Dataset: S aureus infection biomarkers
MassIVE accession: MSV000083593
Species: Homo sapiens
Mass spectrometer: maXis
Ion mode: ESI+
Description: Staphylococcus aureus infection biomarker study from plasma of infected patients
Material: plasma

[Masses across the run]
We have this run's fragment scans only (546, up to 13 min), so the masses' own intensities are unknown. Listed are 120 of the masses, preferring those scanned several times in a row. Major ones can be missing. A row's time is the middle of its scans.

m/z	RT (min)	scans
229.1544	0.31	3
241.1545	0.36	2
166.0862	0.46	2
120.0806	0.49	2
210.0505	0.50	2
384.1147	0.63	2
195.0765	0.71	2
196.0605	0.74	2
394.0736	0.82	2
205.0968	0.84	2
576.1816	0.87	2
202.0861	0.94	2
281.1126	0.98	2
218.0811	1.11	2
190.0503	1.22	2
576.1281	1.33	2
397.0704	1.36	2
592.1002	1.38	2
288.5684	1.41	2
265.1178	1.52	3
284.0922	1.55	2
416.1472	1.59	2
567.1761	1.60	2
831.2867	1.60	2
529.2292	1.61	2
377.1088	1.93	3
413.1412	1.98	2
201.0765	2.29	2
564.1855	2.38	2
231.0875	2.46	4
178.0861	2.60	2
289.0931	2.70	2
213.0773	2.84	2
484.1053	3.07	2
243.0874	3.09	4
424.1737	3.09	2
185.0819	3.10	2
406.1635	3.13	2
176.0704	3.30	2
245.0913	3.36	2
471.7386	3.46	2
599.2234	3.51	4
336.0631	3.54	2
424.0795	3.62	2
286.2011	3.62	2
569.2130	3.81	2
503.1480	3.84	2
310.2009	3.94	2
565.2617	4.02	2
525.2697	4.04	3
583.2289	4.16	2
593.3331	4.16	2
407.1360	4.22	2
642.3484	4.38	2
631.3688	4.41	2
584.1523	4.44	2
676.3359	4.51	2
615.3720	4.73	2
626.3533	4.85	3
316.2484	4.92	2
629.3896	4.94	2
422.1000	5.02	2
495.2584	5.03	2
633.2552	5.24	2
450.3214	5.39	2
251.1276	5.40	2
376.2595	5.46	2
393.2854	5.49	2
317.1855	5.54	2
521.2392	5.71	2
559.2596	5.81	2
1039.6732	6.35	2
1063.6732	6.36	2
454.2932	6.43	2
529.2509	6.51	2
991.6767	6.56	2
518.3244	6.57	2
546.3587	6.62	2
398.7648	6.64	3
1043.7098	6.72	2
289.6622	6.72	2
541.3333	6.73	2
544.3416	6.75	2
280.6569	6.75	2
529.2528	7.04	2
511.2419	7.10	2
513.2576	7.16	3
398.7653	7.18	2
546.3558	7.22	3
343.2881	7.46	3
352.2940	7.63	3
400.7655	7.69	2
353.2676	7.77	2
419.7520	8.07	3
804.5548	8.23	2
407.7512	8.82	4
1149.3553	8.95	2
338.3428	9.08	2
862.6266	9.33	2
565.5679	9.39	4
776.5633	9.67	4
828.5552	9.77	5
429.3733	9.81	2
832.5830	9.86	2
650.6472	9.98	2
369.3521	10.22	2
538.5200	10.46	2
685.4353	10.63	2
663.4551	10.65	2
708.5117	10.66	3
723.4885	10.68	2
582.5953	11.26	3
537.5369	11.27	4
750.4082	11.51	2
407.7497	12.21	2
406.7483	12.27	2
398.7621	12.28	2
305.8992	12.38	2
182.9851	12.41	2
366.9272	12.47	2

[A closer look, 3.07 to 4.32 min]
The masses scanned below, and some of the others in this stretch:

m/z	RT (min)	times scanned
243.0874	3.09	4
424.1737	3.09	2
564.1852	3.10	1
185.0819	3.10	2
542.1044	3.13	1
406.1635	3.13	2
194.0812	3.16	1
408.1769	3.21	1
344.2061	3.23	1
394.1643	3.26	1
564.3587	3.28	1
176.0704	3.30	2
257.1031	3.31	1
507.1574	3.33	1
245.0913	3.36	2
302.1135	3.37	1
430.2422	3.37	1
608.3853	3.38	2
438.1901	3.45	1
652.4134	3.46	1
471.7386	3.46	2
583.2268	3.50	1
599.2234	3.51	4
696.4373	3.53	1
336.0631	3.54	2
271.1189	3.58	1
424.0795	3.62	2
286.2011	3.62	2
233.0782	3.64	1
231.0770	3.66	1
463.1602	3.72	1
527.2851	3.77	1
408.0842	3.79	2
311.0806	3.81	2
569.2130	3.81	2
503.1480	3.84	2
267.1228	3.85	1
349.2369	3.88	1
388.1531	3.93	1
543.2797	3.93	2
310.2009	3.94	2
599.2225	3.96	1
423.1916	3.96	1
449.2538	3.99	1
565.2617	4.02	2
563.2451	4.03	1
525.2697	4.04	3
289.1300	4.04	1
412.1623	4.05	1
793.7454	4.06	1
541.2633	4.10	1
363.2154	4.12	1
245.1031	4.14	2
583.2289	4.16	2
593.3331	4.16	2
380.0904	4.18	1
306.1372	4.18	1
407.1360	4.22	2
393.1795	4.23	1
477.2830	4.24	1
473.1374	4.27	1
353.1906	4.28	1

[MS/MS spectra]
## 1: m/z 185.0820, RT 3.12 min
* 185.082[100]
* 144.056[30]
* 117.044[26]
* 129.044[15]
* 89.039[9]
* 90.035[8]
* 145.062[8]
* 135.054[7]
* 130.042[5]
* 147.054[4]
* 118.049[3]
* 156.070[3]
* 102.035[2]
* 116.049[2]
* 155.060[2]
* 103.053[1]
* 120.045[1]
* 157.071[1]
Composition C10H9N4+; not identified further.
Assigned peaks:
m/z 185.082 C10H9N4+ precursor
m/z 144.056 C8H6N3+ (loss of C2H3N)
m/z 129.044 C8H5N2+ (loss of C2H4N2)
m/z 117.044 C7H5N2+ (loss of C3H4N2)
m/z 116.049 C8H6N+ (loss of C2H3N3)
m/z 103.053 C8H7+ (loss of C2H2N4)
m/z 102.035 C7H4N+ (loss of C3H5N3)
m/z 90.035 C6H4N+ (loss of C4H5N3)
m/z 89.039 C7H5+ (loss of C3H4N4)

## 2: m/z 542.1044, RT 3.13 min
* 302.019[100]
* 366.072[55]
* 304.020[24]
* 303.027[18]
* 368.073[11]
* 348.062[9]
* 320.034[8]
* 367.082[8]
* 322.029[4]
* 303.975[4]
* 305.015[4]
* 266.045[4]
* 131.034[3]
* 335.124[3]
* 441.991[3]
Ion formula probably C22H22F2N3O9S+. Another ion of the same compound would help confirm this.
Assigned peaks:
m/z 303.975 C9H6NO9S+

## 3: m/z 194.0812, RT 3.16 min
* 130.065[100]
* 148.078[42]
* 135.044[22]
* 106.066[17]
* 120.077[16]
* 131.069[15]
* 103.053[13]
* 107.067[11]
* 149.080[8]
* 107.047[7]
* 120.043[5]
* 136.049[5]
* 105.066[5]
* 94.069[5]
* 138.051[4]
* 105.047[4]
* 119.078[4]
Composition C10H12NO3+; not identified further. Another ion of the same compound would help confirm this.
Assigned peaks:
m/z 135.044 C8H7O2+ (loss of C2H5NO)
m/z 130.065 C9H8N+ (loss of CH2O2 + H2O)
m/z 106.066 C7H8N+ (loss of C3H4O3)
m/z 103.053 C8H7+ (loss of C2H5NO3)

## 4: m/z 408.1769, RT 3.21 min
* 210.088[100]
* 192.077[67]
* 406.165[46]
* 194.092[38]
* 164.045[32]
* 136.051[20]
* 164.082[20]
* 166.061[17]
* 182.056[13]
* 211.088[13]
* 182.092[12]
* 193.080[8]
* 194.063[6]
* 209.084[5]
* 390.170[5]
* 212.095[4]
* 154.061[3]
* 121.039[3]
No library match. Candidate ion formulas, none certain: C16H30N3O7S+, score 0.11.

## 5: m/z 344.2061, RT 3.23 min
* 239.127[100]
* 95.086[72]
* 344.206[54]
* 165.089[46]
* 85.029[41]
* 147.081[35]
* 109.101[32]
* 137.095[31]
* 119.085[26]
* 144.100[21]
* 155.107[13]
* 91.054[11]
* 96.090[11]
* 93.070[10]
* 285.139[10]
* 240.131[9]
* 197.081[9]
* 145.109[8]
Composition C17H30NO6+; not identified further. Class: Fatty Acyls.
Assigned peaks:
m/z 344.206 C17H30NO6+ precursor
m/z 239.127 C13H19O4+ (loss of C4H11NO2)
m/z 197.081 C10H13O4+ (loss of C7H17NO2)
m/z 155.107 C9H15O2+ (loss of C8H15NO4)
m/z 147.081 C10H11O+
m/z 137.095 C9H13O+
m/z 119.085 C9H11+
m/z 109.101 C8H13+
m/z 95.086 C7H11+
m/z 93.070 C7H9+
m/z 91.054 C7H7+
m/z 85.029 C4H5O2+

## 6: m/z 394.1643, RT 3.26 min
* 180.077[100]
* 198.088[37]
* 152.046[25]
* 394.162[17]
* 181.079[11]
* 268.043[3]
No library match. Candidate ion formulas, none certain: C15H28N3O7S+, score 0.11.

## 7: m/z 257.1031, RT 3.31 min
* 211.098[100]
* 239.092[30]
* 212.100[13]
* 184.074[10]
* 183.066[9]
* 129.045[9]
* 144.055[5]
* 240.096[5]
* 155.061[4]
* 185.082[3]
C13H13N4O2+; most likely C13H12N4O2 as [M+H]+. No structure assigned.
Assigned peaks:
m/z 239.092 C13H11N4O+ (loss of H2O)
m/z 211.098 C12H11N4+ (loss of CH2O2)
m/z 183.066 C10H7N4+ (loss of C3H6O2)
m/z 144.055 C8H6N3+ (loss of C5H7NO2)
m/z 129.045 C8H5N2+ (loss of C5H8N2O2)

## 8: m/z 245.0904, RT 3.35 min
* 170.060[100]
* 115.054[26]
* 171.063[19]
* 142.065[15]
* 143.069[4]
C13H13N2O3+; most likely C13H12N2O3 as [M+H]+. No structure assigned. Class: Carboxylic acids and derivatives.
Assigned peaks:
m/z 170.060 C11H8NO+ (loss of C2H5NO2)
m/z 142.065 C10H8N+ (loss of C3H5NO3)
m/z 115.054 C9H7+ (loss of C4H6N2O3)

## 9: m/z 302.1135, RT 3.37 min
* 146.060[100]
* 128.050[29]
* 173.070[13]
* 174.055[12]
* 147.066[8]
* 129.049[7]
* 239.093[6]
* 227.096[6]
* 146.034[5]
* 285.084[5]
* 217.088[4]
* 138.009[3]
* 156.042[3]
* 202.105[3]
C15H16N3O4+; most likely C15H15N3O4 as [M+H]+. No structure assigned.
Chance of each structure for C15H15N3O4 [M+H]+:
5-amino-5-oxo-2-(quinoline-2-carbonylamino)pentanoic acid, NC(=O)CCC(NC(=O)c1ccc2ccccc2n1)C(=O)O (in silico): 19%
not listed: 81%
Assigned peaks:
m/z 174.055 C10H8NO2+ (loss of C5H8N2O2)
m/z 173.070 C10H9N2O+ (loss of C5H7NO3)
m/z 146.060 C9H8NO+ (loss of C6H8N2O3)
m/z 146.034 C7H4N3O+ (loss of C8H12O3)
m/z 128.050 C9H6N+ (loss of C6H10N2O4)

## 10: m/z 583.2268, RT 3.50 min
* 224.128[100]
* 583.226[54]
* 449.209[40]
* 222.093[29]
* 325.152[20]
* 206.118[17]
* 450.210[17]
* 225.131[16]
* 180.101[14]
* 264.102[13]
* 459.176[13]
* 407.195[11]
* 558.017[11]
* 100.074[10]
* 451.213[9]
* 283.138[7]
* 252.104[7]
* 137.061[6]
Likely COc1ccccc1OCCNCC(COc1cccc2[nH]c3ccccc3c12)OC1OC(C(=O)O)C(O)C(O)C1O or a close isomer (C30H34N2O10, [M+H]+).
Chance of each structure for C30H34N2O10 [M+H]+:
COc1ccccc1OCCNCC(COc1cccc2[nH]c3ccccc3c12)OC1OC(C(=O)O)C(O)C(O)C1O: 47%
COc1ccccc1OCCNCC(COC1OC(C(=O)O)C(O)C(O)C1O)Oc1cccc2[nH]c3ccccc3c12: 5%
COc1ccccc1OCCN(CC(O)COc1cccc2[nH]c3ccccc3c12)C1OC(C(=O)O)C(O)C(O)C1O: 3%
COc1ccccc1OCCNCC(O)COc1cccc2c1c1ccccc1n2C1OC(C(=O)O)C(O)C(O)C1O (in silico): 3%
not listed: 42%
Assigned peaks:
m/z 583.226 C30H35N2O10+ precursor
m/z 459.176 C23H27N2O8+ (loss of C7H8O2)
m/z 449.209 C26H29N2O5+ (loss of C4H6O5)
m/z 407.195 C24H27N2O4+ (loss of C6H8O6)
m/z 325.152 C16H23NO6+•
m/z 283.138 C11H23O8+
m/z 264.102 C17H14NO2+
m/z 224.128 C12H18NO3+
m/z 222.093 C15H12NO+
m/z 206.118 C12H16NO2+
m/z 180.101 C10H14NO2+

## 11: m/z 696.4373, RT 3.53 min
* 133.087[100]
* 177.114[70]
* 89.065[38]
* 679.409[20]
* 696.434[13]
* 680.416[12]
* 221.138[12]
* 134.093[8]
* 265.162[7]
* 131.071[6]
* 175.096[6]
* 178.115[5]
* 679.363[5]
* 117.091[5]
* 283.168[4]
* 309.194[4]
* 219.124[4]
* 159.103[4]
Composition C30H66NO16+; not identified further.
Assigned peaks:
m/z 696.434 C30H66NO16+ precursor
m/z 679.409 C30H63O16+ (loss of NH3)
m/z 283.168 C19H23O2+
m/z 221.138 C10H21O5+
m/z 177.114 C11H15NO+•
m/z 175.096 C8H15O4+
m/z 133.087 C6H13O3+
m/z 131.071 C6H11O3+
m/z 117.091 C6H13O2+

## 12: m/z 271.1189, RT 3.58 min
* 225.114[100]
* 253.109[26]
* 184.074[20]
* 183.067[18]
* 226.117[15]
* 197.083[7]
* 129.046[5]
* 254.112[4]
C14H15N4O2+; most likely C14H14N4O2 as [M+H]+. No structure assigned. Class: Diazanaphthalenes.
Assigned peaks:
m/z 253.109 C14H13N4O+ (loss of H2O)
m/z 225.114 C13H13N4+ (loss of CH2O2)
m/z 197.083 C11H9N4+ (loss of C3H6O2)
m/z 183.067 C10H7N4+ (loss of C4H8O2)
m/z 129.046 C8H5N2+ (loss of C6H10N2O2)

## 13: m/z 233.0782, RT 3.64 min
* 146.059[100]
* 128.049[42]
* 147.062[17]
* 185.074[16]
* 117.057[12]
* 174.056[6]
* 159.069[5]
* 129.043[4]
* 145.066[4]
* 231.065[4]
Composition C11H14NaO4+; not identified further. Another ion of the same compound would help confirm this. Some main peaks are unassigned, so the spectrum may be mixed.

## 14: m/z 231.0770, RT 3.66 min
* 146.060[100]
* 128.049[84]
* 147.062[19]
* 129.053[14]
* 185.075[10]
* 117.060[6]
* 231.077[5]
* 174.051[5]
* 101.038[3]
C12H11N2O3+; most likely C12H10N2O3 as [M+H]+. No structure assigned. Class: Carboxylic acids and derivatives.
Chance of each structure for C12H10N2O3 [M+H]+:
2-(quinoline-2-carbonylamino)acetic acid, O=C(O)CNC(=O)c1ccc2ccccc2n1: 48%
2-(isoquinoline-1-carbonylamino)acetic acid, O=C(O)CNC(=O)c1nccc2ccccc12 (in silico): 4%
not listed: 48%
Assigned peaks:
m/z 231.077 C12H11N2O3+ precursor
m/z 146.060 C9H8NO+ (loss of C3H3NO2)
m/z 128.049 C9H6N+ (loss of C3H5NO3)

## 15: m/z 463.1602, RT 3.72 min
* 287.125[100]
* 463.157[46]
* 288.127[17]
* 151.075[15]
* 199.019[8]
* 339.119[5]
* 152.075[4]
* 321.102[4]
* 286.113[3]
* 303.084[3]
C21H28NaO10+; most likely C21H28O10 as [M+Na]+. No structure assigned.
Chance of each structure for C21H28O10 [M+Na]+:
gamma-CEHC glucuronide, Cc1c(OC2OC(C(=O)O)C(O)C(O)C2O)cc2c(c1C)OC(C)(CCC(=O)O)CC2: 44%
not listed: 56%
Assigned peaks:
m/z 463.157 C21H28NaO10+ precursor
m/z 339.119 C18H20NaO5+ (loss of C3H8O5)
m/z 287.125 C15H20NaO4+ (loss of C6H8O6)
m/z 151.075 C9H11O2+

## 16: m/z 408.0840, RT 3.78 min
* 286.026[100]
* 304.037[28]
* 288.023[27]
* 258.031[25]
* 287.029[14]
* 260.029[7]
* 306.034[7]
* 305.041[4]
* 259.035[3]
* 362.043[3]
C19H19ClNO7+; most likely C19H18ClNO7 as [M+H]+. No structure assigned.
Chance of each structure for C19H18ClNO7 [M+H]+:
CCOC(=O)c1c(COCC(=O)O)nc(C)c(C(=O)O)c1-c1ccccc1Cl: 49%
CCOC(=O)c1c(C)nc(CO)c(C(=O)OCC(=O)O)c1-c1ccccc1Cl (in silico): 3%
not listed: 48%
Assigned peaks:
m/z 306.034 C18H9ClNO2+
m/z 304.037 C15H11ClNO4+ (loss of C4H8O3)
m/z 286.026 C15H9ClNO3+ (loss of C4H10O4)
m/z 258.031 C14H9ClNO2+ (loss of C5H10O5)

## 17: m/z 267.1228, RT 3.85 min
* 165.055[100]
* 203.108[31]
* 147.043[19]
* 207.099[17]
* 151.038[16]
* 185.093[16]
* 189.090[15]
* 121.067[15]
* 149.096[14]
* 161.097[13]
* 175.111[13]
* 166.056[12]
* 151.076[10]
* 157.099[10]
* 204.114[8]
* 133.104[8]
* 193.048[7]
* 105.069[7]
Composition C14H19O5+; not identified further.
Assigned peaks:
m/z 203.108 C13H15O2+ (loss of CH2O2 + H2O)
m/z 189.090 C12H13O2+ (loss of C2H6O3)
m/z 175.111 C12H15O+ (loss of C2H4O4)
m/z 165.055 C9H9O3+ (loss of C5H10O2)
m/z 161.097 C11H13O+ (loss of C3H6O4)
m/z 151.076 C9H11O2+ (loss of C5H8O3)
m/z 151.038 C8H7O3+ (loss of C6H12O2)
m/z 149.096 C10H13O+ (loss of C4H6O4)
m/z 147.043 C9H7O2+ (loss of C5H12O3)
m/z 105.069 C8H9+ (loss of C6H10O5)

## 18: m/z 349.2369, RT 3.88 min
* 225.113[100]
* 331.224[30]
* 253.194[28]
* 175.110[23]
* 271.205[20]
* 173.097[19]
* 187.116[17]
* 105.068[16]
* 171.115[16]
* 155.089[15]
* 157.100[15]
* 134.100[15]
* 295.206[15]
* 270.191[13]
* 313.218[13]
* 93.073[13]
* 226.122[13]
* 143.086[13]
C21H33O4+; most likely C21H32O4 as [M+H]+. No structure assigned.
Chance of each structure for C21H32O4 [M+H]+:
17alpha,21-Dihydroxypregnenolone, CC12CCC(O)CC1=CCC1C2CCC2(C)C1CCC2(O)C(=O)CO: 11%
3,17,20-trihydroxy-pregn-5-en-11-one, CC(O)C1(O)CCC2C3CC=C4CC(O)CCC4(C)C3C(=O)CC21C: 10%
COC(=O)C1(C)CCCC2(C)C3=CCC4CC3(CCC12)CC4(O)CO: 4%
CC(=O)C1CCC2(O)C3CC=C4CC(O)CCC4(C)C3CC(O)C12C: 3%
not listed: 72%
Assigned peaks:
m/z 313.218 C21H29O2+ (loss of 2 H2O)
m/z 295.206 C21H27O+ (loss of 3 H2O)
m/z 271.205 C19H27O+ (loss of C2H6O3)
m/z 253.194 C19H25+
m/z 225.113 C12H17O4+ (loss of C9H16)
m/z 173.097 C12H13O+ (loss of C9H20O3)
m/z 157.100 C12H13+ (loss of C9H20O4)
m/z 143.086 C11H11+

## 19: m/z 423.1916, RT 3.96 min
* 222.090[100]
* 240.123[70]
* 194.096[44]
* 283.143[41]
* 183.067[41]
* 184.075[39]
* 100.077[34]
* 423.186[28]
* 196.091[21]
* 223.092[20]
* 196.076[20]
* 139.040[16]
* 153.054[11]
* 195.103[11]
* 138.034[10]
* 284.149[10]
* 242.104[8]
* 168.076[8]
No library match. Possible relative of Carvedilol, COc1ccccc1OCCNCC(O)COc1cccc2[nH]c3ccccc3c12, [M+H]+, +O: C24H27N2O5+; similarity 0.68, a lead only. No formula scored well. Fragments with one fitting formula: 100.077 C5H10NO+.

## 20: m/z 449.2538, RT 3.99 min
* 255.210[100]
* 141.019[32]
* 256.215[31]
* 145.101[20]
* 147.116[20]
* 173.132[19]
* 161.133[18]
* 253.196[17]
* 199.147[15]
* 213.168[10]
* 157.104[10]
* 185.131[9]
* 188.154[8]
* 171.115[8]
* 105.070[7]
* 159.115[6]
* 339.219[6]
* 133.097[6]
Tentatively Androsterone glucuronide, CC12CCC3C(CCC4CC(OC5OC(C(=O)O)C(O)C(O)C5O)CCC43C)C1CCC2=O or a related isomer (C25H38O8, [M+H-H2O]+). Class: Steroids and steroid derivatives.
Assigned peaks:
m/z 255.210 C19H27+ (loss of C6H10O7)
m/z 253.196 C19H25+ (loss of C6H12O7)
m/z 199.147 C15H19+
m/z 173.132 C13H17+
m/z 161.133 C12H17+
m/z 147.116 C11H15+
m/z 145.101 C11H13+
m/z 141.019 C6H5O4+
m/z 105.070 C8H9+

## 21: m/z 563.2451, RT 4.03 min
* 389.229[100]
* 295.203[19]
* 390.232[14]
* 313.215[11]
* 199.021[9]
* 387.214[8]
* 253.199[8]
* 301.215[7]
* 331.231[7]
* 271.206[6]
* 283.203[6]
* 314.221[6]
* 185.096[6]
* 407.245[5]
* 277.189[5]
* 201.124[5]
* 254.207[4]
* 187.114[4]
C27H40NaO11+; most likely C27H40O11 as [M+Na]+. No structure assigned. Class: Steroids and steroid derivatives. Another ion of the same compound would help confirm this.
Assigned peaks:
m/z 407.245 C23H35O6+ (loss of C4H5NaO5)
m/z 389.229 C21H34NaO5+ (loss of C6H6O6)
m/z 387.214 C21H32NaO5+ (loss of C6H8O6)
m/z 283.203 C18H28NaO+
m/z 271.206 C19H27O+
m/z 201.124 C12H18NaO+
m/z 199.021 C6H8NaO6+
m/z 185.096 C13H13O+

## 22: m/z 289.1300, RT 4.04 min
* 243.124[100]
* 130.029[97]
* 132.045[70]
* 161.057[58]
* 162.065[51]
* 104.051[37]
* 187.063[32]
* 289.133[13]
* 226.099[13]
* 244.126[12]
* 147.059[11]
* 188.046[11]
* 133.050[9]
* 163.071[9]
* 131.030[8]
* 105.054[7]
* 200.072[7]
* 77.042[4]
C14H17N4O3+; most likely C14H16N4O3 as [M+H]+. No structure assigned.
Assigned peaks:
m/z 243.124 C13H15N4O+ (loss of CH2O2)
m/z 226.099 C13H12N3O+ (loss of CH5NO2)
m/z 200.072 C12H10NO2+ (loss of C2H7N3O)
m/z 188.046 C9H6N3O2+ (loss of C5H11NO)
m/z 162.065 C8H8N3O+ (loss of C6H9NO2)
m/z 161.057 C8H7N3O+•
m/z 132.045 C8H6NO+ (loss of C6H11N3O2)

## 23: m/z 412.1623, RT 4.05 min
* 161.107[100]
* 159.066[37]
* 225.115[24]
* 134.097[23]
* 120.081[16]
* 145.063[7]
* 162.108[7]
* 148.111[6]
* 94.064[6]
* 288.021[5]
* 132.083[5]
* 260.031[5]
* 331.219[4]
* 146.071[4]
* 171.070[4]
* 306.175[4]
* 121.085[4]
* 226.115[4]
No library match. No formula scored well. Fragments with one fitting formula: 134.097 C9H12N+, 120.081 C8H10N+.

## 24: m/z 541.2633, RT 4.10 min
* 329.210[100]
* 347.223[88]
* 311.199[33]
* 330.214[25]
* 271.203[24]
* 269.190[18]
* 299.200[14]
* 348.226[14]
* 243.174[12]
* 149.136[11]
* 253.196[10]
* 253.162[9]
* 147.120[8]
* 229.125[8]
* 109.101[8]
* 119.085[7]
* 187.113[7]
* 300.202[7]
Elutes with scan 21, and the two masses fit one molecule, C27H40O11, as [M+Na]+ there and [M+H]+ here. Tentatively CC12CCC(OC3OC(C(=O)O)C(O)C(O)C3O)CC1CCC1C2C(=O)CC2(C)C1CCC2(O)C(=O)CO or a related isomer (C27H40O11, [M+H]+). Class: Steroids and steroid derivatives.
Chance of each structure for C27H40O11 [M+H]+:
CC12CCC(OC3OC(C(=O)O)C(O)C(O)C3O)CC1CCC1C2C(=O)CC2(C)C1CCC2(O)C(=O)CO: 33%
CC12CCC(O)CC1CCC1C2C(=O)CC2(C)C1CCC2(O)C(=O)COC1OC(C(=O)O)C(O)C(O)C1O: 23%
not listed: 44%
Assigned peaks:
m/z 347.223 C21H31O4+ (loss of C6H10O7)
m/z 329.210 C21H29O3+
m/z 311.199 C21H27O2+
m/z 299.200 C20H27O2+
m/z 269.190 C19H25O+
m/z 253.196 C19H25+
m/z 243.174 C17H23O+
m/z 187.113 C13H15O+
m/z 119.085 C9H11+
m/z 109.101 C8H13+

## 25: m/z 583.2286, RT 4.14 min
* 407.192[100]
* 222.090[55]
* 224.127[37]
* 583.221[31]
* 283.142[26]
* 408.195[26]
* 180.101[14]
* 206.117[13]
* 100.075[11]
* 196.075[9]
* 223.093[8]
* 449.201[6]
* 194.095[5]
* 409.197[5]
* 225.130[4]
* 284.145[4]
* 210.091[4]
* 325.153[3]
C30H35N2O10+; most likely C30H34N2O10 as [M+H]+. No structure assigned.
Assigned peaks:
m/z 283.142 C17H19N2O2+
m/z 224.127 C12H18NO3+
m/z 222.090 C15H12NO+
m/z 206.117 C12H16NO2+
m/z 196.075 C13H10NO+
m/z 194.095 C14H12N+
m/z 180.101 C10H14NO2+
m/z 100.075 C5H10NO+

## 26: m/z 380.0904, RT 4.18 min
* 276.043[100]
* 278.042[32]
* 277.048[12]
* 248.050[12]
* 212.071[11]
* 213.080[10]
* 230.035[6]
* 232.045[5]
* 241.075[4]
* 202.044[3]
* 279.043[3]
C18H19ClNO6+; most likely C18H18ClNO6 as [M+H]+. No structure assigned. Class: Benzene and substituted derivatives.
Chance of each structure for C18H18ClNO6 [M+H]+:
CCOC(=O)c1c(COCC(=O)O)nc(C)c(O)c1-c1ccccc1Cl (in silico): 15%
not listed: 85%
Assigned peaks:
m/z 278.042 C10H13ClNO6+ (loss of C8H6)
m/z 276.043 C14H11ClNO3+ (loss of C4H8O3)
m/z 212.071 C13H10NO2+ (loss of C5H9ClO4)

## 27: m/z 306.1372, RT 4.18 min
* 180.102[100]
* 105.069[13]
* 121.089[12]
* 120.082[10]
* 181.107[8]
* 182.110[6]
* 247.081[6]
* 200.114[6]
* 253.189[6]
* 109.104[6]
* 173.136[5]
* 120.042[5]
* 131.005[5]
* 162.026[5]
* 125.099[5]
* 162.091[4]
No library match. Candidate ion formulas, none certain: C13H24NO5S+, score 0.28. Fragments with one fitting formula: 120.082 C8H10N+.

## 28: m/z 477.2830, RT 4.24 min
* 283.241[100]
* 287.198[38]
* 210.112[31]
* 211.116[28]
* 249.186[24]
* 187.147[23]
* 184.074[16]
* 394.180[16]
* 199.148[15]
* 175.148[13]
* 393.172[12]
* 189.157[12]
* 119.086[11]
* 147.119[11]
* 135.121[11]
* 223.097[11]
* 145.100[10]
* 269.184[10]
Ion formula probably C27H41O7+.
Assigned peaks:
m/z 283.241 C21H31+ (loss of C6H10O7)
m/z 249.186 C16H25O2+
m/z 223.097 C12H15O4+
m/z 199.148 C15H19+
m/z 187.147 C14H19+
m/z 175.148 C13H19+
m/z 145.100 C11H13+
m/z 119.086 C9H11+

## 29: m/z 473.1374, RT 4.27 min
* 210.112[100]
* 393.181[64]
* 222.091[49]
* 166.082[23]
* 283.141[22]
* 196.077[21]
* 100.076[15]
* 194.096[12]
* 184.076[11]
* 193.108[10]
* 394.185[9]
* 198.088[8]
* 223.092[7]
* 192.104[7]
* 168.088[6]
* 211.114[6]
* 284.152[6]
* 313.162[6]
C23H25N2O7S+; most likely C23H24N2O7S as [M+H]+. No structure assigned. Class: Indoles and derivatives.
Chance of each structure for C23H24N2O7S [M+H]+:
O=S(=O)(O)Oc1ccccc1OCCNCC(O)COc1cccc2[nH]c3ccccc3c12: 26%
O=S(=O)(O)OC(CNCCOc1ccccc1O)COc1cccc2[nH]c3ccccc3c12 (in silico): 7%
not listed: 67%
Assigned peaks:
m/z 393.181 C23H25N2O4+ (loss of SO3)
m/z 313.162 C20H25OS+ (loss of C3N2O6)
m/z 222.091 C15H12NO+
m/z 210.112 C11H16NO3+
m/z 196.077 C13H10NO+
m/z 194.096 C14H12N+
m/z 193.108 C8H17O5+
m/z 184.076 C12H10NO+
m/z 166.082 C10H14S+•
m/z 100.076 C5H10NO+

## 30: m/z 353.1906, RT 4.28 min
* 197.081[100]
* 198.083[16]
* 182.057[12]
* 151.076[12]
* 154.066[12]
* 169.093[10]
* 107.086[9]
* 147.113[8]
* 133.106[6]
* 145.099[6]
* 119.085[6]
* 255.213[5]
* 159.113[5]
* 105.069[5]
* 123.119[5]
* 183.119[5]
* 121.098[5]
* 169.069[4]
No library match. No formula scored well. Fragments with one fitting formula: 119.085 C9H11+, 107.086 C8H11+.

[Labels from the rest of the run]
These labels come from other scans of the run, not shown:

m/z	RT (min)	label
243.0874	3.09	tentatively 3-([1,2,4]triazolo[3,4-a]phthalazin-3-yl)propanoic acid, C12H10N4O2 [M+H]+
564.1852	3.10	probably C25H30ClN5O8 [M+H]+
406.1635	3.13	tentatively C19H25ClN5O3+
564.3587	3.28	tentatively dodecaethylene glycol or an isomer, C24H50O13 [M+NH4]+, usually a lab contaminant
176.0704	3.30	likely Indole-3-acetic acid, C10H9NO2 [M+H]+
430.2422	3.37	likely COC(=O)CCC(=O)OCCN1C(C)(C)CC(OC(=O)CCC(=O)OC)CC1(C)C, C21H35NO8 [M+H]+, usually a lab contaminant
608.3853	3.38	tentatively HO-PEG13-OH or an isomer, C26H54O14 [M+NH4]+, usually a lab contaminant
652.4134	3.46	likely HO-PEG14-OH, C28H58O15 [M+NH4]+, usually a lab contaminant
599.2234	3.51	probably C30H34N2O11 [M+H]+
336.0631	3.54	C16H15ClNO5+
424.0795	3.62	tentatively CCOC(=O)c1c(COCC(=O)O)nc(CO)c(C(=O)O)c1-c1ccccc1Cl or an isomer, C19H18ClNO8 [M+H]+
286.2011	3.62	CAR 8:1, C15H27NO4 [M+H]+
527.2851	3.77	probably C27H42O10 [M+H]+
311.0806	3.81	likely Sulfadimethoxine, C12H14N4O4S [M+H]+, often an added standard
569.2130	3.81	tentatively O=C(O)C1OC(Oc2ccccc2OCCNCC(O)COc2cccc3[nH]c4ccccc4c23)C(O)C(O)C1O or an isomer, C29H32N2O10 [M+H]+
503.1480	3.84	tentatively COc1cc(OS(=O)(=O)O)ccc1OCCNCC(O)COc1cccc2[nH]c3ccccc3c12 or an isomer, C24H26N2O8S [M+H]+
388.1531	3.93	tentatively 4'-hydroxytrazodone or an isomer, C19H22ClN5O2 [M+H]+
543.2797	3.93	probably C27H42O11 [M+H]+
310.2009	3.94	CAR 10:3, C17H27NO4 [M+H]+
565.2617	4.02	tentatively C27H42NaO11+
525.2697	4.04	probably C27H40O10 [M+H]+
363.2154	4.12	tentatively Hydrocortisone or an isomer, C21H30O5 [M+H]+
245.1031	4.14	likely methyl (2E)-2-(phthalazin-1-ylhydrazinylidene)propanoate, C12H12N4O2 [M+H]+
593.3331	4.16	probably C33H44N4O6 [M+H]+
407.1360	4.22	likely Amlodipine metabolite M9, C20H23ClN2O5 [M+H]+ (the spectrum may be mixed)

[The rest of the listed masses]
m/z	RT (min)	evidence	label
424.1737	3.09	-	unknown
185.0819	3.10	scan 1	C10H9N4+
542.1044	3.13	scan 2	tentatively C22H22F2N3O9S+
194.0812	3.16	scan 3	probably C10H12NO3+
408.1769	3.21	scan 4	unknown
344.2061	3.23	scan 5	C17H30NO6+
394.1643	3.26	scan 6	unknown
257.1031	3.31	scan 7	probably C13H12N4O2 [M+H]+
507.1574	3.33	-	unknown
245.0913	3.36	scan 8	probably C13H12N2O3 [M+H]+
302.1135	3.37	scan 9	probably C15H15N3O4 [M+H]+
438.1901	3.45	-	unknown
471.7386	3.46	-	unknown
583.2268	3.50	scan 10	likely COc1ccccc1OCCNCC(COc1cccc2[nH]c3ccccc3c12)OC1OC(C(=O)O)C(O)C(O)C1O or an isomer, C30H34N2O10 [M+H]+
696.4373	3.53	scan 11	C30H66NO16+, in a PEG-type series, so probably a contaminant
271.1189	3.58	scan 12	probably C14H14N4O2 [M+H]+
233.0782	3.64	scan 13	probably C11H14NaO4+ (the spectrum may be mixed)
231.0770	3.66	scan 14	probably C12H10N2O3 [M+H]+
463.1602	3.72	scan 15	probably C21H28O10 [M+Na]+
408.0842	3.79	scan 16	probably C19H18ClNO7 [M+H]+
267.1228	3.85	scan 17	C14H19O5+
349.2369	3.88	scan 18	probably C21H32O4 [M+H]+
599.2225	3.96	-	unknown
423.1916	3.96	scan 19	unknown
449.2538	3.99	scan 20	tentatively Androsterone glucuronide or an isomer, C25H38O8 [M+H-H2O]+
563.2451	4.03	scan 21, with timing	probably [M+Na]+ of the molecule that gives 541.2633 (C27H40O11)
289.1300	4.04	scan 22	probably C14H16N4O3 [M+H]+
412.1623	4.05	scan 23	unknown
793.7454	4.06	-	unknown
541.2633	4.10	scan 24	tentatively CC12CCC(OC3OC(C(=O)O)C(O)C(O)C3O)CC1CCC1C2C(=O)CC2(C)C1CCC2(O)C(=O)CO or an isomer, C27H40O11 [M+H]+
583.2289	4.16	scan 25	probably C30H34N2O10 [M+H]+
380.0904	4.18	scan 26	probably C18H18ClNO6 [M+H]+
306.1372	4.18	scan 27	unknown
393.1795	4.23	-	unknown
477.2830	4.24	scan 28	tentatively C27H41O7+
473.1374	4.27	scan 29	probably C23H24N2O7S [M+H]+
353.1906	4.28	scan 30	unknown

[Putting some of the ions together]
- At 4.10 min, 2 masses probably come from one molecule, tentatively CC12CCC(OC3OC(C(=O)O)C(O)C(O)C3O)CC1CCC1C2C(=O)CC2(C)C1CCC2(O)C(=O)CO or an isomer (C27H40O11): 541.2633 [M+H]+ and 563.2451 [M+Na]+.